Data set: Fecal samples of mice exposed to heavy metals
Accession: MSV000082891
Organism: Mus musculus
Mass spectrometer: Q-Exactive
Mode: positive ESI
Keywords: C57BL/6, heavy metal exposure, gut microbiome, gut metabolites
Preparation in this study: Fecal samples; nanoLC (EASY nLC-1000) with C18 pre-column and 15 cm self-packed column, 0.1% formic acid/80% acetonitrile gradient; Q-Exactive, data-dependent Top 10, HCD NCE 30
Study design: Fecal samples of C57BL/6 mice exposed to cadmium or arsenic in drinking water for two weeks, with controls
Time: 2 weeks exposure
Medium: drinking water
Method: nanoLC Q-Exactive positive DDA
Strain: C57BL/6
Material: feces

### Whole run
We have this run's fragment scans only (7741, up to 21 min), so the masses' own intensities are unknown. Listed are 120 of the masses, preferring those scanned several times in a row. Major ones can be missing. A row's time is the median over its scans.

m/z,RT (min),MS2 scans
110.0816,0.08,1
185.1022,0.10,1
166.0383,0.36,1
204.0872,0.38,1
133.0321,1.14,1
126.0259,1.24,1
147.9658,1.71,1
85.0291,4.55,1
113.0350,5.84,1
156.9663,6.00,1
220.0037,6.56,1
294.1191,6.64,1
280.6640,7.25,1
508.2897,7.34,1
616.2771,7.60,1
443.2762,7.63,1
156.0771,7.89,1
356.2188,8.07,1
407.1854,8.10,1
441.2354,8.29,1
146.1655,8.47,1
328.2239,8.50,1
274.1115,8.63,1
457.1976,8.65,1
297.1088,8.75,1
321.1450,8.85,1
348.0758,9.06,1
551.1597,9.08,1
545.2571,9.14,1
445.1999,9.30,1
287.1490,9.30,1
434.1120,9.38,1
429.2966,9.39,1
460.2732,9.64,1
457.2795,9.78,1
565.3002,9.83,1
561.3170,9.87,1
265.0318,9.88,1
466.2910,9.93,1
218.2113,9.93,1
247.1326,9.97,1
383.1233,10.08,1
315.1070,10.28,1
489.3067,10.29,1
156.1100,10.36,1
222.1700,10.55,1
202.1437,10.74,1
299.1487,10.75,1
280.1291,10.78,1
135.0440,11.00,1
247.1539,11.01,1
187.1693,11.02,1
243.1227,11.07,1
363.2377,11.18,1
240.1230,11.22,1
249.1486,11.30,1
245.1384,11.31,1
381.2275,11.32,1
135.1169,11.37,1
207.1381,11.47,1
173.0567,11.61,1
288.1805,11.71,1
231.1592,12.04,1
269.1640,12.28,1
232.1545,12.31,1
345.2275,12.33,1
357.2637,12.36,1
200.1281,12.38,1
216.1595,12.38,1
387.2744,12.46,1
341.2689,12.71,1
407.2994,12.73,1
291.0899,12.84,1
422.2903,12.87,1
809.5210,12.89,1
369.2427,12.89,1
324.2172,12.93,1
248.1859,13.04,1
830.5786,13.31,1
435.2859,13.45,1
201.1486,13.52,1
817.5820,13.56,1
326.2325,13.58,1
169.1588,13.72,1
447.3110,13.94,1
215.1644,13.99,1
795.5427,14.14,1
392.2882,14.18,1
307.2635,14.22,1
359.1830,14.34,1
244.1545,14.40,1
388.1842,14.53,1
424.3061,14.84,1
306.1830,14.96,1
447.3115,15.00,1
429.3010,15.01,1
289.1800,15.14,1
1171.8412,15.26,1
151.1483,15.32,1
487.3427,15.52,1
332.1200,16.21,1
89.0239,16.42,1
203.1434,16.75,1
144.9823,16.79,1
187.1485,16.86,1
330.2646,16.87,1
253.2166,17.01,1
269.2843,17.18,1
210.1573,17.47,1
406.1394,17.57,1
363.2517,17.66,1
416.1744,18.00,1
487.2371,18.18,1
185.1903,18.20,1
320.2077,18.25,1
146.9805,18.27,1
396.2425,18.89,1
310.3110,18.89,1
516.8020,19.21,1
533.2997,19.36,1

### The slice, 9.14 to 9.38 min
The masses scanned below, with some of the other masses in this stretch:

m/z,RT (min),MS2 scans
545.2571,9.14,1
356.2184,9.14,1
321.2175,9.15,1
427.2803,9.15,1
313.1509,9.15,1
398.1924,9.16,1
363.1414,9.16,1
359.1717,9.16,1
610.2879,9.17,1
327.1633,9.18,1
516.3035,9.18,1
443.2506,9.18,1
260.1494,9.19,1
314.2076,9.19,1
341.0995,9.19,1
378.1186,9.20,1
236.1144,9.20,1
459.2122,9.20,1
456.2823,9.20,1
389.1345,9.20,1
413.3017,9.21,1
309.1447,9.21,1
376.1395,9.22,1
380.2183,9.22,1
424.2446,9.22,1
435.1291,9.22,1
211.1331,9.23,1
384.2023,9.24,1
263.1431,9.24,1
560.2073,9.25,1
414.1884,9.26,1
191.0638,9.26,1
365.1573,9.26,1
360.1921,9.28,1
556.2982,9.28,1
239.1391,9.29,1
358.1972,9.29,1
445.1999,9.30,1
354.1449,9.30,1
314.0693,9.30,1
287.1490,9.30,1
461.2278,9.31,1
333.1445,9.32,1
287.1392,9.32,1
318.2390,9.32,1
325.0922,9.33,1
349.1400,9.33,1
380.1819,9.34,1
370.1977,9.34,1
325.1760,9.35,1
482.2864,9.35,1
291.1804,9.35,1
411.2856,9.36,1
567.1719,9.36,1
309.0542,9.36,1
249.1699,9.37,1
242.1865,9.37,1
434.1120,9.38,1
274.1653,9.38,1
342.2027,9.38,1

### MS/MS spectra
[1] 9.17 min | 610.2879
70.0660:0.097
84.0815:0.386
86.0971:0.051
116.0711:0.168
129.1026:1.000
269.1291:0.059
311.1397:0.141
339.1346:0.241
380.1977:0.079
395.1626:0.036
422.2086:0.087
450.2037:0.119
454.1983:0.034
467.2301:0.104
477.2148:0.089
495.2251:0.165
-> Likely formula C31H39N5O8 ([M+H]+, ion C31H40N5O8+).
Peaks: 495.2251 C26H31N4O6+ (C5H9NO2 lost) | 477.2148 C26H29N4O5+ (C5H11NO3 lost) | 467.2301 C25H31N4O5+ (C6H9NO3 lost) | 450.2037 C25H28N3O5+ (C6H12N2O3 lost) | 422.2086 C24H28N3O4+ (C7H12N2O4 lost) | 380.1977 C22H26N3O3+ | 339.1346 C19H19N2O4+ | 311.1397 C18H19N2O3+ | 269.1291 C16H17N2O2+ | 129.1026 C6H13N2O+ | 116.0711 C5H10NO2+ | 86.0971 C5H12N+ | 84.0815 C5H10N+ | 70.0660 C4H8N+

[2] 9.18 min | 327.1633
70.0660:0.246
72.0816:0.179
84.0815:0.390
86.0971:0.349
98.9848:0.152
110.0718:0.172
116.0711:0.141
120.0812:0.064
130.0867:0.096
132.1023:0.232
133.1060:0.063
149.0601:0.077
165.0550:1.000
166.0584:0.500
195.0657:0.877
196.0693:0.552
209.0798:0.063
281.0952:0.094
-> By mass alone: 120.0812 C8H10N+, 116.0711 C5H10NO2+, 86.0971 C5H12N+, 84.0815 C5H10N+, 72.0816 C4H10N+, 70.0660 C4H8N+. No formula scored well. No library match.

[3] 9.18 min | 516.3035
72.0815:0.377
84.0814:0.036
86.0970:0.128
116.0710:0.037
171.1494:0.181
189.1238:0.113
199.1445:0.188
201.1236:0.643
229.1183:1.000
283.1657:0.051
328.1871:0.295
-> Likely formula C23H41N5O8 ([M+H]+, ion C23H42N5O8+).
Peaks: 328.1871 C15H26N3O5+ (C8H16N2O3 lost) | 283.1657 C14H23N2O4+ | 229.1183 C10H17N2O4+ | 201.1236 C9H17N2O3+ | 199.1445 C10H19N2O2+ | 189.1238 C8H17N2O3+ | 171.1494 C9H19N2O+ | 86.0970 C5H12N+ | 72.0815 C4H10N+

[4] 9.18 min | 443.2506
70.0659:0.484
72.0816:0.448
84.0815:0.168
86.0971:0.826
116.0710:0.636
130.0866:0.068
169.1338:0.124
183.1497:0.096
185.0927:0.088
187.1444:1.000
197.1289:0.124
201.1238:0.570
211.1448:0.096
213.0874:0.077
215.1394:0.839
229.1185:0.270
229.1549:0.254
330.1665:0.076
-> Likely formula C20H34N4O7 ([M+H]+, ion C20H35N4O7+).
Peaks: 330.1665 C14H24N3O6+ (C6H11NO lost) | 229.1549 C11H21N2O3+ | 229.1185 C10H17N2O4+ | 215.1394 C10H19N2O3+ | 213.0874 C9H13N2O4+ | 211.1448 C11H19N2O2+ | 201.1238 C9H17N2O3+ | 197.1289 C10H17N2O2+ | 187.1444 C9H19N2O2+ | 185.0927 C8H13N2O3+ | 183.1497 C10H19N2O+ | 169.1338 C9H17N2O+ | 130.0866 C6H12NO2+ | 116.0710 C5H10NO2+ | 86.0971 C5H12N+ | 84.0815 C5H10N+ | 72.0816 C4H10N+ | 70.0659 C4H8N+

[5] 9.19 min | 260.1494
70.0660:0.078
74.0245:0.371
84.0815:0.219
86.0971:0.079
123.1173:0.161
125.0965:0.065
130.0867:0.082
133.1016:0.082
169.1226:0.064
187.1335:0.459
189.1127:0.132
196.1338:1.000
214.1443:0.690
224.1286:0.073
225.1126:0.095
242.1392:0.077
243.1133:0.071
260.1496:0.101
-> Likely formula C12H21NO5 ([M+H]+, ion C12H22NO5+).
Peaks: 260.1496 C12H22NO5+ precursor | 242.1392 C12H20NO4+ (H2O lost) | 225.1126 C12H17O4+ (H2O + NH3 lost) | 224.1286 C12H18NO3+ (2 H2O lost) | 214.1443 C11H20NO3+ (CH2O2 lost) | 196.1338 C11H18NO2+ (CH2O2 + H2O lost) | 189.1127 C9H17O4+ (C3H5NO lost) | 187.1335 C10H19O3+ (C2H3NO2 lost) | 169.1226 C10H17O2+ (C2H5NO3 lost) | 133.1016 C10H13+ | 130.0867 C6H12NO2+ (C6H10O3 lost) | 125.0965 C8H13O+ (C4H9NO4 lost) | 123.1173 C9H15+ (C3H7NO5 lost) | 86.0971 C5H12N+ (C7H10O5 lost) | 84.0815 C5H10N+ (C7H12O5 lost) | 74.0245 C2H4NO2+ (C10H18O3 lost) | 70.0660 C4H8N+ (C8H14O5 lost)

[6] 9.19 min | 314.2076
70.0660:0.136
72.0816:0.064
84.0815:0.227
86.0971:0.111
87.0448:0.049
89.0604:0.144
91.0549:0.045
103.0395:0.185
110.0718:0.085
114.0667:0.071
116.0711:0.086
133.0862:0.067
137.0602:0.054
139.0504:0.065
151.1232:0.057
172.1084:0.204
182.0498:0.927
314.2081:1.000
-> By mass alone: 172.1084 C7H14N3O2+, 151.1232 C9H15N2+, 139.0504 C6H7N2O2+, 116.0711 C5H10NO2+, 103.0395 C4H7O3+, 89.0604 C4H9O2+, 87.0448 C4H7O2+, 86.0971 C5H12N+, 84.0815 C5H10N+, 72.0816 C4H10N+, 70.0660 C4H8N+. No formula scored well. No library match.

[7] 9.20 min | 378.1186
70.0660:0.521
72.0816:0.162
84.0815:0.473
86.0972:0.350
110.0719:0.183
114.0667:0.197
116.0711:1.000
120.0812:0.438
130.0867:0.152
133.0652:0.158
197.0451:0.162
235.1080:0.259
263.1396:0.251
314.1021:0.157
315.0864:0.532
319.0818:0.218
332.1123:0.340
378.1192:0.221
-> Losses from the precursor: CH2O2 to 332.1123, CH2O2 + H2O to 314.1021. By mass alone: 120.0812 C8H10N+, 116.0711 C5H10NO2+, 86.0972 C5H12N+, 84.0815 C5H10N+, 72.0816 C4H10N+, 70.0660 C4H8N+. No formula scored well. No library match.

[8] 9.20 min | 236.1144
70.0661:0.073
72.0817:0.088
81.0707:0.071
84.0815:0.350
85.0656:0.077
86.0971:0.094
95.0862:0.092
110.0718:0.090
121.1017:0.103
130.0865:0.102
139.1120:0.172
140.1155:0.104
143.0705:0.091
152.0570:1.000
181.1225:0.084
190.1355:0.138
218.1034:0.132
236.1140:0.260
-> Likely formula C10H13N5O2 ([M+H]+, ion C10H14N5O2+). Class: Imidazopyrimidines.
Peaks: 236.1140 C10H14N5O2+ precursor | 218.1034 C10H12N5O+ (H2O lost) | 152.0570 C5H6N5O+ (C5H8O lost) | 130.0865 C6H12NO2+ (C4H2N4 lost) | 110.0718 C5H8N3+ (C5H6N2O2 lost) | 95.0862 C7H11+ (C3H3N5O2 lost) | 85.0656 C5H9O+ (C5H5N5O lost) | 84.0815 C5H10N+ (C5H4N4O2 lost) | 81.0707 C6H9+ (C4H5N5O2 lost) | 72.0817 C4H10N+ (C6H4N4O2 lost) | 70.0661 C4H8N+ (C6H6N4O2 lost)

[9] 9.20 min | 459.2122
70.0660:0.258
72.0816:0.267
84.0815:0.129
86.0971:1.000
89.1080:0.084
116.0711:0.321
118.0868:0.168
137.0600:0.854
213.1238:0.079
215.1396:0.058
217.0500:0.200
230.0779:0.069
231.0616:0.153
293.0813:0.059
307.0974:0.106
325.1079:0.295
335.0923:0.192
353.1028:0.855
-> By mass alone: 118.0868 C5H12NO2+, 116.0711 C5H10NO2+, 89.1080 C4H13N2+, 86.0971 C5H12N+, 84.0815 C5H10N+, 72.0816 C4H10N+, 70.0660 C4H8N+. No formula scored well. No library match.

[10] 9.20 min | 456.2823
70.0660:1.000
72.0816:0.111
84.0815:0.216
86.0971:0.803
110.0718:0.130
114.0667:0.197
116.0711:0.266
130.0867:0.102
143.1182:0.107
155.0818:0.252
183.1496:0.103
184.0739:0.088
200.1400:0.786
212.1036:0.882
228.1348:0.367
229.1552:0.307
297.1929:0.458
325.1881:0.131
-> Likely formula C21H37N5O6 ([M+H]+, ion C21H38N5O6+).
Peaks: 325.1881 C15H25N4O4+ (C6H13NO2 lost) | 297.1929 C14H25N4O3+ (C7H13NO3 lost) | 229.1552 C11H21N2O3+ | 228.1348 C10H18N3O3+ | 212.1036 C9H14N3O3+ | 200.1400 C9H18N3O2+ | 183.1496 C10H19N2O+ | 155.0818 C7H11N2O2+ | 143.1182 C7H15N2O+ | 130.0867 C6H12NO2+ | 116.0711 C5H10NO2+ | 114.0667 C4H8N3O+ | 110.0718 C5H8N3+ | 86.0971 C5H12N+ | 84.0815 C5H10N+ | 72.0816 C4H10N+ | 70.0660 C4H8N+

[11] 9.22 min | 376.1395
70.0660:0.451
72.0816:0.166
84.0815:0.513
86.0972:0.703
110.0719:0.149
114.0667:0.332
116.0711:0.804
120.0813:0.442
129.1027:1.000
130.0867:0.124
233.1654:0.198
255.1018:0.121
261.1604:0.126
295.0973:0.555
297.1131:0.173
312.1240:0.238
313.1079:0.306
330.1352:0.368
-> The ion is C19H22NO7+.
Peaks: 330.1352 C18H20NO5+ (CH2O2 lost) | 313.1079 C18H17O5+ (CH5NO2 lost) | 312.1240 C18H18NO4+ (CH2O2 + H2O lost) | 297.1131 C18H17O4+ (CH5NO3 lost) | 295.0973 C18H15O4+ | 255.1018 C16H15O3+ (C3H7NO4 lost) | 130.0867 C6H12NO2+ | 120.0813 C8H10N+ | 116.0711 C5H10NO2+ | 86.0972 C5H12N+ | 84.0815 C5H10N+ | 72.0816 C4H10N+ | 70.0660 C4H8N+

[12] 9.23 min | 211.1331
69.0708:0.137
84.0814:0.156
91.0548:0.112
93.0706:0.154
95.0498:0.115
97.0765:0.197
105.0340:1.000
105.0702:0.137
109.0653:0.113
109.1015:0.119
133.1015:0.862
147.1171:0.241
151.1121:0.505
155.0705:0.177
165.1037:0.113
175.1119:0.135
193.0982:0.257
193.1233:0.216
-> Losses from the precursor: H2O to 193.1233, C4H8 to 155.0705, C2H4O2 to 151.1121, CH2O2 + H2O to 147.1171. By mass alone: 147.1171 C11H15+, 133.1015 C10H13+, 109.1015 C8H13+, 105.0702 C8H9+, 95.0498 C6H7O+, 93.0706 C7H9+, 91.0548 C7H7+, 69.0708 C5H9+. No formula scored well. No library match.

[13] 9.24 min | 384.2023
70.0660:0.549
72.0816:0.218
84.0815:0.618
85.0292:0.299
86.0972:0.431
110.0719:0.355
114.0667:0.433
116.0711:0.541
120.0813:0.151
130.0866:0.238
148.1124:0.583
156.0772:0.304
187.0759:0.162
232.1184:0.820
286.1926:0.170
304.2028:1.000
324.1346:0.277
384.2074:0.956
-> By mass alone: 148.1124 C10H14N+, 120.0813 C8H10N+, 116.0711 C5H10NO2+, 86.0972 C5H12N+, 85.0292 C4H5O2+, 84.0815 C5H10N+, 72.0816 C4H10N+, 70.0660 C4H8N+. No formula scored well. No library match.

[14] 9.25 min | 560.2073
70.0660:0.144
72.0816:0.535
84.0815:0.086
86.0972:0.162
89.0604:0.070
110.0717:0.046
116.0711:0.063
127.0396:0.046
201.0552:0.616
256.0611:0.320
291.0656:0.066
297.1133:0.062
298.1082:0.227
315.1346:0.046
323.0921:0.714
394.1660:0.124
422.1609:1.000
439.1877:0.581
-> By mass alone: 116.0711 C5H10NO2+, 89.0604 C4H9O2+, 86.0972 C5H12N+, 84.0815 C5H10N+, 72.0816 C4H10N+, 70.0660 C4H8N+. No formula scored well. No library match.

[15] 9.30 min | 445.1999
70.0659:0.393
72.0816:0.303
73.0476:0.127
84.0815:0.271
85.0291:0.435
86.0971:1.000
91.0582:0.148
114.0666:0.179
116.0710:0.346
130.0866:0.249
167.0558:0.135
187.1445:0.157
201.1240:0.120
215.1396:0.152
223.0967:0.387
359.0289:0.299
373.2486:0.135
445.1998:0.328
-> Likely formula C20H32N2O7S ([M+H]+, ion C20H33N2O7S+). A better scan would help confirm this.
Peaks: 445.1998 C20H33N2O7S+ precursor | 223.0967 C12H15O4+ | 215.1396 C10H19N2O3+ | 201.1240 C9H17N2O3+ | 187.1445 C9H19N2O2+ | 167.0558 C5H11O6+ | 130.0866 C6H12NO2+ | 116.0710 C5H10NO2+ | 91.0582 C4H11S+ | 86.0971 C5H12N+ | 85.0291 C4H5O2+ | 84.0815 C5H10N+ | 72.0816 C4H10N+ | 70.0659 C4H8N+

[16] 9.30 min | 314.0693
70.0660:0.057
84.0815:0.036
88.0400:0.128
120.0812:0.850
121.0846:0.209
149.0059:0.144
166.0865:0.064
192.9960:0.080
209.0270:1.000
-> Tentative composition C13H16NO6S+.
Peaks: 209.0270 C10H9O3S+ (C3H7NO3 lost) | 192.9960 C9H5O3S+ (C4H11NO3 lost) | 166.0865 C9H12NO2+ (C4H4O4S lost) | 149.0059 C8H5OS+ (C5H11NO5 lost) | 120.0812 C8H10N+ (C5H6O6S lost) | 88.0400 C3H6NO2+ | 70.0660 C4H8N+

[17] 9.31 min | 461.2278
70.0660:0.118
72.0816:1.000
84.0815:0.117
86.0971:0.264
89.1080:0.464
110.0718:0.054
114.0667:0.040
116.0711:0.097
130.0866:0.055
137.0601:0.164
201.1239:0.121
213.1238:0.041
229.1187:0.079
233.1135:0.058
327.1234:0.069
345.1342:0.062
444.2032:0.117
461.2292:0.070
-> Losses from the precursor: NH3 to 444.2032. By mass alone: 116.0711 C5H10NO2+, 89.1080 C4H13N2+, 86.0971 C5H12N+, 84.0815 C5H10N+, 72.0816 C4H10N+, 70.0660 C4H8N+. Ranked ion formulas (unconfirmed): C23H30N6NaO3+, score 0.16. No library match.

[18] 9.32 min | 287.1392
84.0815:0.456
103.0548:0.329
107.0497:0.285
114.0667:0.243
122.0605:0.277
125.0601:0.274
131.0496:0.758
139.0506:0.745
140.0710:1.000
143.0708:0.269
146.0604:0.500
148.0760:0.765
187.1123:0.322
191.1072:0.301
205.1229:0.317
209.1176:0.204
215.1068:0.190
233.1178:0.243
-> Tentative composition C16H19N2O3+. This ion alone may not settle the call.
Peaks: 233.1178 C14H17O3+ (C2H2N2 lost) | 215.1068 C14H15O2+ (C2H4N2O lost) | 209.1176 C12H17O3+ (C4H2N2 lost) | 205.1229 C13H17O2+ (C3H2N2O lost) | 191.1072 C12H15O2+ (C4H4N2O lost) | 187.1123 C13H15O+ (C3H4N2O2 lost) | 148.0760 C9H10NO+ (C7H9NO2 lost) | 146.0604 C9H8NO+ (C7H11NO2 lost) | 143.0708 C7H11O3+ (C9H8N2 lost) | 140.0710 C7H10NO2+ (C9H9NO lost) | 139.0506 C6H7N2O2+ (C10H12O lost) | 131.0496 C9H7O+ (C7H12N2O2 lost) | 125.0601 C7H9O2+ (C9H10N2O lost) | 122.0605 C7H8NO+ (C9H11NO2 lost) | 107.0497 C7H7O+ (C9H12N2O2 lost) | 103.0548 C8H7+ (C8H12N2O3 lost) | 84.0815 C5H10N+

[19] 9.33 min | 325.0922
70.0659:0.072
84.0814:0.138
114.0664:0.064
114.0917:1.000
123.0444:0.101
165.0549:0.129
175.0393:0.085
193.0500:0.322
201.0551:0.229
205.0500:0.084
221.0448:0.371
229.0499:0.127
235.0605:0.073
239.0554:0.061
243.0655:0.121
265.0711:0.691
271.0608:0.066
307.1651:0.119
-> Losses from the precursor: C2H4O2 to 265.0711, C5H8O4 to 193.0500. By mass alone: 114.0664 C4H8N3O+, 84.0814 C5H10N+, 70.0659 C4H8N+. No formula scored well. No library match.

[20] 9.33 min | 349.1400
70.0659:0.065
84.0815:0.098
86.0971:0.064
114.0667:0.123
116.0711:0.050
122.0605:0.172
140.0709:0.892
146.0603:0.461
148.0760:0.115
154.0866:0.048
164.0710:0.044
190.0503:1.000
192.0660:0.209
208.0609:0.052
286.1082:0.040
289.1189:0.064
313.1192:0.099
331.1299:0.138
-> Likely formula C17H20N2O6 ([M+H]+, ion C17H21N2O6+).
Peaks: 331.1299 C17H19N2O5+ (H2O lost) | 313.1192 C17H17N2O4+ (2 H2O lost) | 289.1189 C15H17N2O4+ (C2H4O2 lost) | 208.0609 C10H10NO4+ (C7H11NO2 lost) | 192.0660 C10H10NO3+ (C7H11NO3 lost) | 190.0503 C10H8NO3+ (C7H13NO3 lost) | 164.0710 C9H10NO2+ (C8H11NO4 lost) | 154.0866 C8H12NO2+ (C9H9NO4 lost) | 148.0760 C9H10NO+ | 146.0603 C9H8NO+ | 140.0709 C7H10NO2+ | 122.0605 C7H8NO+ | 116.0711 C5H10NO2+ | 86.0971 C5H12N+ | 84.0815 C5H10N+ | 70.0659 C4H8N+

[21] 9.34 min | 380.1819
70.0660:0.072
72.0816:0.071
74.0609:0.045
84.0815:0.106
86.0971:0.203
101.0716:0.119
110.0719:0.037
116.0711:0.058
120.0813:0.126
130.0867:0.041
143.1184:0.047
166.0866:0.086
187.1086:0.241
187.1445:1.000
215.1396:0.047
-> [M+H]+ of C18H25N3O6; probably Asp-Val-Phe, CC(C)C(NC(=O)C(N)CC(=O)O)C(=O)NC(Cc1ccccc1)C(=O)O or a near isomer.
Peaks: 215.1396 C10H19N2O3+ (C8H7NO3 lost) | 187.1445 C9H19N2O2+ (C9H7NO4 lost) | 187.1086 C8H15N2O3+ (C10H11NO3 lost) | 166.0866 C9H12NO2+ | 143.1184 C7H15N2O+ | 130.0867 C6H12NO2+ | 120.0813 C8H10N+ | 116.0711 C5H10NO2+ | 101.0716 C4H9N2O+ | 86.0971 C5H12N+ | 84.0815 C5H10N+ | 74.0609 C3H8NO+ | 72.0816 C4H10N+ | 70.0660 C4H8N+

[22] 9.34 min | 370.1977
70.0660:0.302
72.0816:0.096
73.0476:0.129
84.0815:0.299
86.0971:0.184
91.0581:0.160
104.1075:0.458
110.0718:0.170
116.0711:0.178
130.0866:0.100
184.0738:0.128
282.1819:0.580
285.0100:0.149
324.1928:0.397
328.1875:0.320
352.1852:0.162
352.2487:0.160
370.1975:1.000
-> Tentative composition C17H28N3O6+.
Peaks: 370.1975 C17H28N3O6+ precursor | 328.1875 C15H26N3O5+ (C2H2O lost) | 324.1928 C16H26N3O4+ (CH2O2 lost) | 282.1819 C14H24N3O3+ (C3H4O3 lost) | 130.0866 C6H12NO2+ | 116.0711 C5H10NO2+ | 110.0718 C5H8N3+ | 104.1075 C5H14NO+ | 86.0971 C5H12N+ | 84.0815 C5H10N+ | 72.0816 C4H10N+ | 70.0660 C4H8N+

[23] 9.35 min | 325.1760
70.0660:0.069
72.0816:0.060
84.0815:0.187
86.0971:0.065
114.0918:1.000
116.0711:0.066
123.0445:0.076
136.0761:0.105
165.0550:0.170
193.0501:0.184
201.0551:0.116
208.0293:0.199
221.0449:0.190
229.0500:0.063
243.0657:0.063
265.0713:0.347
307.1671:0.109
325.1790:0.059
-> Tentative composition C16H25N2O5+.
Peaks: 325.1790 C16H25N2O5+ precursor | 307.1671 C16H23N2O4+ (H2O lost) | 193.0501 C10H9O4+ (C6H16N2O lost) | 165.0550 C9H9O3+ (C7H16N2O2 lost) | 136.0761 C8H10NO+ (C8H15NO4 lost) | 123.0445 C7H7O2+ | 116.0711 C5H10NO2+ | 114.0918 C6H12NO+ | 86.0971 C5H12N+ | 84.0815 C5H10N+ | 72.0816 C4H10N+ | 70.0660 C4H8N+

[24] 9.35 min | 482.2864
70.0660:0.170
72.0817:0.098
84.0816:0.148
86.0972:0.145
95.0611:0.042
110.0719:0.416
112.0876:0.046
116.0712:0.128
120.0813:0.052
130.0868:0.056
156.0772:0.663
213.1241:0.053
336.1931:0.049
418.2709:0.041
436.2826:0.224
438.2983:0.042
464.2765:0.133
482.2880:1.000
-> Likely formula C24H39N3O7 ([M+H]+, ion C24H40N3O7+). Class: Carboxylic acids and derivatives.
Peaks: 482.2880 C24H40N3O7+ precursor | 464.2765 C24H38N3O6+ (H2O lost) | 438.2983 C23H40N3O5+ (CO2 lost) | 436.2826 C23H38N3O5+ (CH2O2 lost) | 418.2709 C23H36N3O4+ (CH2O2 + H2O lost) | 336.1931 C17H26N3O4+ (C7H14O3 lost) | 213.1241 C10H17N2O3+ | 156.0772 C6H10N3O2+ | 130.0868 C6H12NO2+ | 120.0813 C8H10N+ | 116.0712 C5H10NO2+ | 112.0876 C5H10N3+ | 110.0719 C5H8N3+ | 95.0611 C5H7N2+ | 86.0972 C5H12N+ | 84.0816 C5H10N+ | 72.0817 C4H10N+ | 70.0660 C4H8N+

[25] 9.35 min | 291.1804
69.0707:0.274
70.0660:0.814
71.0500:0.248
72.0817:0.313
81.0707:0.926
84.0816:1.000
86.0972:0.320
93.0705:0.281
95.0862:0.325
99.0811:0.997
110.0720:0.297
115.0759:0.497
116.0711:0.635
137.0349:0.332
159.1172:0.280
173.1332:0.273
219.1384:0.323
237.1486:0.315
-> Losses from the precursor: 3 H2O to 237.1486. By mass alone: 116.0711 C5H10NO2+, 99.0811 C6H11O+, 95.0862 C7H11+, 86.0972 C5H12N+, 84.0816 C5H10N+, 81.0707 C6H9+, 72.0817 C4H10N+, 71.0500 C4H7O+, 70.0660 C4H8N+, 69.0707 C5H9+. Ranked ion formulas (unconfirmed): C15H23N4O2+, score 0.08. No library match.

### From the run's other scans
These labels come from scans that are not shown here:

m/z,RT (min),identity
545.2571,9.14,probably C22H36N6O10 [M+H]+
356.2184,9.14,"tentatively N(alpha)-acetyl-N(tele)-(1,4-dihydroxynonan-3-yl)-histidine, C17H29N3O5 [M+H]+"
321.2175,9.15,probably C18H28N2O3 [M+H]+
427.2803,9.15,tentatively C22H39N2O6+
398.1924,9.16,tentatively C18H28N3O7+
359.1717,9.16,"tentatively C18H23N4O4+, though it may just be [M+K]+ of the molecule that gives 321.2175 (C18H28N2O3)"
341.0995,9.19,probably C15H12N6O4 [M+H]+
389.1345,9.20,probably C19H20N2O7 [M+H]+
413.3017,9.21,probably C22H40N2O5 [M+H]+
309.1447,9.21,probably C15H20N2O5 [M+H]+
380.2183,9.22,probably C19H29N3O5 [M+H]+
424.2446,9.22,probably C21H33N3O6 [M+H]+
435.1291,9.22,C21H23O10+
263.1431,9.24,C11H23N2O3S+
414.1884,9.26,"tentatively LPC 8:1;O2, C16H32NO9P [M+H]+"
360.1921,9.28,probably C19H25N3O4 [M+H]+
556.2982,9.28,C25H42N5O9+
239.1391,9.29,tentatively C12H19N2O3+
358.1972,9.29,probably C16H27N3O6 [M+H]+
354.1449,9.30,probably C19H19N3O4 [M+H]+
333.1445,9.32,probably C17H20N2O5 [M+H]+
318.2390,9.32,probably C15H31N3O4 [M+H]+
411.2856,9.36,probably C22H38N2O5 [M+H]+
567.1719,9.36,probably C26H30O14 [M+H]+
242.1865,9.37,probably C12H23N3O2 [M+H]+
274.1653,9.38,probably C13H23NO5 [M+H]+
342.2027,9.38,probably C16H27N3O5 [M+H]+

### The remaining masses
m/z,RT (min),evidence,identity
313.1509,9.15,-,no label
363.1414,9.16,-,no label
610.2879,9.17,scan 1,probably C31H39N5O8 [M+H]+
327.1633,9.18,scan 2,no label
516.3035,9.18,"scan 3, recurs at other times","probably C23H41N5O8 [M+H]+ (perhaps background, or a peak's tail)"
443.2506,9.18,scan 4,probably C20H34N4O7 [M+H]+
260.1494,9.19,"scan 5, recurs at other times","probably C12H21NO5 [M+H]+ (perhaps background, or a peak's tail)"
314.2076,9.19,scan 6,no label
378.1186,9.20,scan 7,no label
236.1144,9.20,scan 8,probably C10H13N5O2 [M+H]+
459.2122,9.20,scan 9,no label
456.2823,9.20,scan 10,probably C21H37N5O6 [M+H]+
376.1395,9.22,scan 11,C19H22NO7+
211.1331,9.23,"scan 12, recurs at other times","no label (perhaps background, or a peak's tail)"
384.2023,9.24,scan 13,no label
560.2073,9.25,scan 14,no label
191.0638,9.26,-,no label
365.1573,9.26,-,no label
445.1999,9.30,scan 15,probably C20H32N2O7S [M+H]+
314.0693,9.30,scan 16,tentatively C13H16NO6S+
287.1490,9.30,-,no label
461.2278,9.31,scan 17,no label
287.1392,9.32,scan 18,tentatively C16H19N2O3+
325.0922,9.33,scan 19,no label
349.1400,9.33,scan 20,probably C17H20N2O6 [M+H]+
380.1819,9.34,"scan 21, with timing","likely Asp-Val-Phe or an isomer, C18H25N3O6 [M+H]+, though it may just be [M+Na]+ of the molecule that gives 358.1972 (C16H27N3O6)"
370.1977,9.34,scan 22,tentatively C17H28N3O6+
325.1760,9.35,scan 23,tentatively C16H25N2O5+
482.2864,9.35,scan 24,probably C24H39N3O7 [M+H]+
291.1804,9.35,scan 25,no label
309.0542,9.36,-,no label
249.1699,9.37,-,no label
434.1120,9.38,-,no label